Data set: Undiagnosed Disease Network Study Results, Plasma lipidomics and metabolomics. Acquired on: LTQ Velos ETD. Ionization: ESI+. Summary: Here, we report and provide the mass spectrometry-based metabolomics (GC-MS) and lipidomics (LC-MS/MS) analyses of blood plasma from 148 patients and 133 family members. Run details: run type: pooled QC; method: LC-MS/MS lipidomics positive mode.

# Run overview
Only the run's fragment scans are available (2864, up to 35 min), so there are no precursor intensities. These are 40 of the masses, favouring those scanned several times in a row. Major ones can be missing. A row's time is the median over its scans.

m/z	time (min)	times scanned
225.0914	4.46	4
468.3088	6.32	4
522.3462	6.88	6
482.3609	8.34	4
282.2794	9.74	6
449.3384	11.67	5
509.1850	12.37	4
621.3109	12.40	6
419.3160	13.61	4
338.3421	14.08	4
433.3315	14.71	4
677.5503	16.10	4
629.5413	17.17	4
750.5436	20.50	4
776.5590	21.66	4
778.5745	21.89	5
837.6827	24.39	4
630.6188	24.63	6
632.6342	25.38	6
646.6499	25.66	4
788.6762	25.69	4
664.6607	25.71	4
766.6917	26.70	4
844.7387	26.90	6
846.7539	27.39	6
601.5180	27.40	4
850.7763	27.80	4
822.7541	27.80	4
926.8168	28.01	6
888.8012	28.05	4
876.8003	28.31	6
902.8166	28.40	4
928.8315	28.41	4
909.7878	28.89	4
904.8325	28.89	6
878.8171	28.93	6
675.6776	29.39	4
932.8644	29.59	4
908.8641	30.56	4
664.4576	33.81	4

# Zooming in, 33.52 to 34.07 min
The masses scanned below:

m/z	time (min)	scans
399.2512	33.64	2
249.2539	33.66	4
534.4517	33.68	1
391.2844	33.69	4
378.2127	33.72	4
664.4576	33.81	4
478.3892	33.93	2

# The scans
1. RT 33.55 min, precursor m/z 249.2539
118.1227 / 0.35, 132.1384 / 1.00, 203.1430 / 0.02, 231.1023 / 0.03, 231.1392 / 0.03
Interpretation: By mass alone: 132.1384 C7H18NO+, 118.1227 C6H16NO+. Formula: undetermined. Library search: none.

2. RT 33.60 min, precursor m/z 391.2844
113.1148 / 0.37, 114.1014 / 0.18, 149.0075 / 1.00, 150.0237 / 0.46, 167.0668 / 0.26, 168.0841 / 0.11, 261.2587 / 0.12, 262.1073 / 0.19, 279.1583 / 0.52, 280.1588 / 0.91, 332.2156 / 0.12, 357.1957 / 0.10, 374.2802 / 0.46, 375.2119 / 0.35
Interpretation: Best ion formula, uncertain: C24H39O4+. Some main peaks are unassigned, so the spectrum may be mixed.

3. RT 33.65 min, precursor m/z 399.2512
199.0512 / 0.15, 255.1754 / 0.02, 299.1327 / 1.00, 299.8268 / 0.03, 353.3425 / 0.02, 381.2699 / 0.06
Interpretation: Ion formula C18H40O7P+; adduct and structure open. This scan alone may not settle the call. Some main peaks are unassigned, so the spectrum may be mixed.

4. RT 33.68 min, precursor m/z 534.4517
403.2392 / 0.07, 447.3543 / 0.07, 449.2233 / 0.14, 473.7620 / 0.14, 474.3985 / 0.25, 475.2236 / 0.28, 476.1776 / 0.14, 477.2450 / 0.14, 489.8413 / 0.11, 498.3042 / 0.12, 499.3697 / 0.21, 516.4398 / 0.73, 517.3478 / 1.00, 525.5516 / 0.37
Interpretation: Best ion formula, uncertain: C33H60NO4+.

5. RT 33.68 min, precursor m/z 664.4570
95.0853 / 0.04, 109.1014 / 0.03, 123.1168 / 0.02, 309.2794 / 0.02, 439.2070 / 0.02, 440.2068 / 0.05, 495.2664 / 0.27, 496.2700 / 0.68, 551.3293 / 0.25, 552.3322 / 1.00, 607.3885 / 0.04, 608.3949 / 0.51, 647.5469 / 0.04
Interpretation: Best ion formula, uncertain: C42H64O4P+. The selected precursor is its M+1 isotope peak.

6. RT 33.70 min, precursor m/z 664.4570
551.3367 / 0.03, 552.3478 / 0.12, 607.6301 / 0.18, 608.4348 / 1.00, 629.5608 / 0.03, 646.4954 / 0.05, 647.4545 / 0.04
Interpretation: [M+H]+ of C42H63O4P; best candidate, uncertain: Tris(2,4-di-tert-butylphenyl)phosphate, CC(C)(C)c1ccc(OP(=O)(Oc2ccc(C(C)(C)C)cc2C(C)(C)C)Oc2ccc(C(C)(C)C)cc2C(C)(C)C)c(C(C)(C)C)c1. The selected precursor is its M+1 isotope peak.

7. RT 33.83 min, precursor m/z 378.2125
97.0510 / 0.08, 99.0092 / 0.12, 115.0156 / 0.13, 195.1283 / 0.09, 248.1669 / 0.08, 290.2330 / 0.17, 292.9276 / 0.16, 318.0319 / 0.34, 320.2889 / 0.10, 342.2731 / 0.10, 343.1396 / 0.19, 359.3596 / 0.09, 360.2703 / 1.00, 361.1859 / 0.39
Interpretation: Mass differences fit NH3 to 361.1859. By mass alone: 97.0510 C3H5N4+. Formula: undetermined. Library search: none.

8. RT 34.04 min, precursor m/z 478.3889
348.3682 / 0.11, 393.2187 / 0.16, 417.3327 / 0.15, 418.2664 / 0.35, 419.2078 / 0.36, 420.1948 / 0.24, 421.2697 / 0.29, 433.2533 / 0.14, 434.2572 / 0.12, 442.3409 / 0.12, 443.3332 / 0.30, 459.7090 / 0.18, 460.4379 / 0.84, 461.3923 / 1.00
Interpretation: Best ion formula, uncertain: C29H52NO4+. This scan alone may not settle the call.

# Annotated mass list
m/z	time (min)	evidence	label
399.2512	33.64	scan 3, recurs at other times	probably C18H40O7P+ (the spectrum may be mixed) (perhaps background, or a peak's tail)
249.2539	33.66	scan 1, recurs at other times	unlabelled (perhaps background, or a peak's tail)
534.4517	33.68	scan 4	tentatively C33H60NO4+
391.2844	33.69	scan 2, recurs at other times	tentatively C24H39O4+ (the spectrum may be mixed) (perhaps background, or a peak's tail)
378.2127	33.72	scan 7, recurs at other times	unlabelled (perhaps background, or a peak's tail)
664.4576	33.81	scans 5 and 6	perhaps an isotope peak of C42H64O4P+
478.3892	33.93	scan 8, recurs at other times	tentatively C29H52NO4+ (perhaps background, or a peak's tail)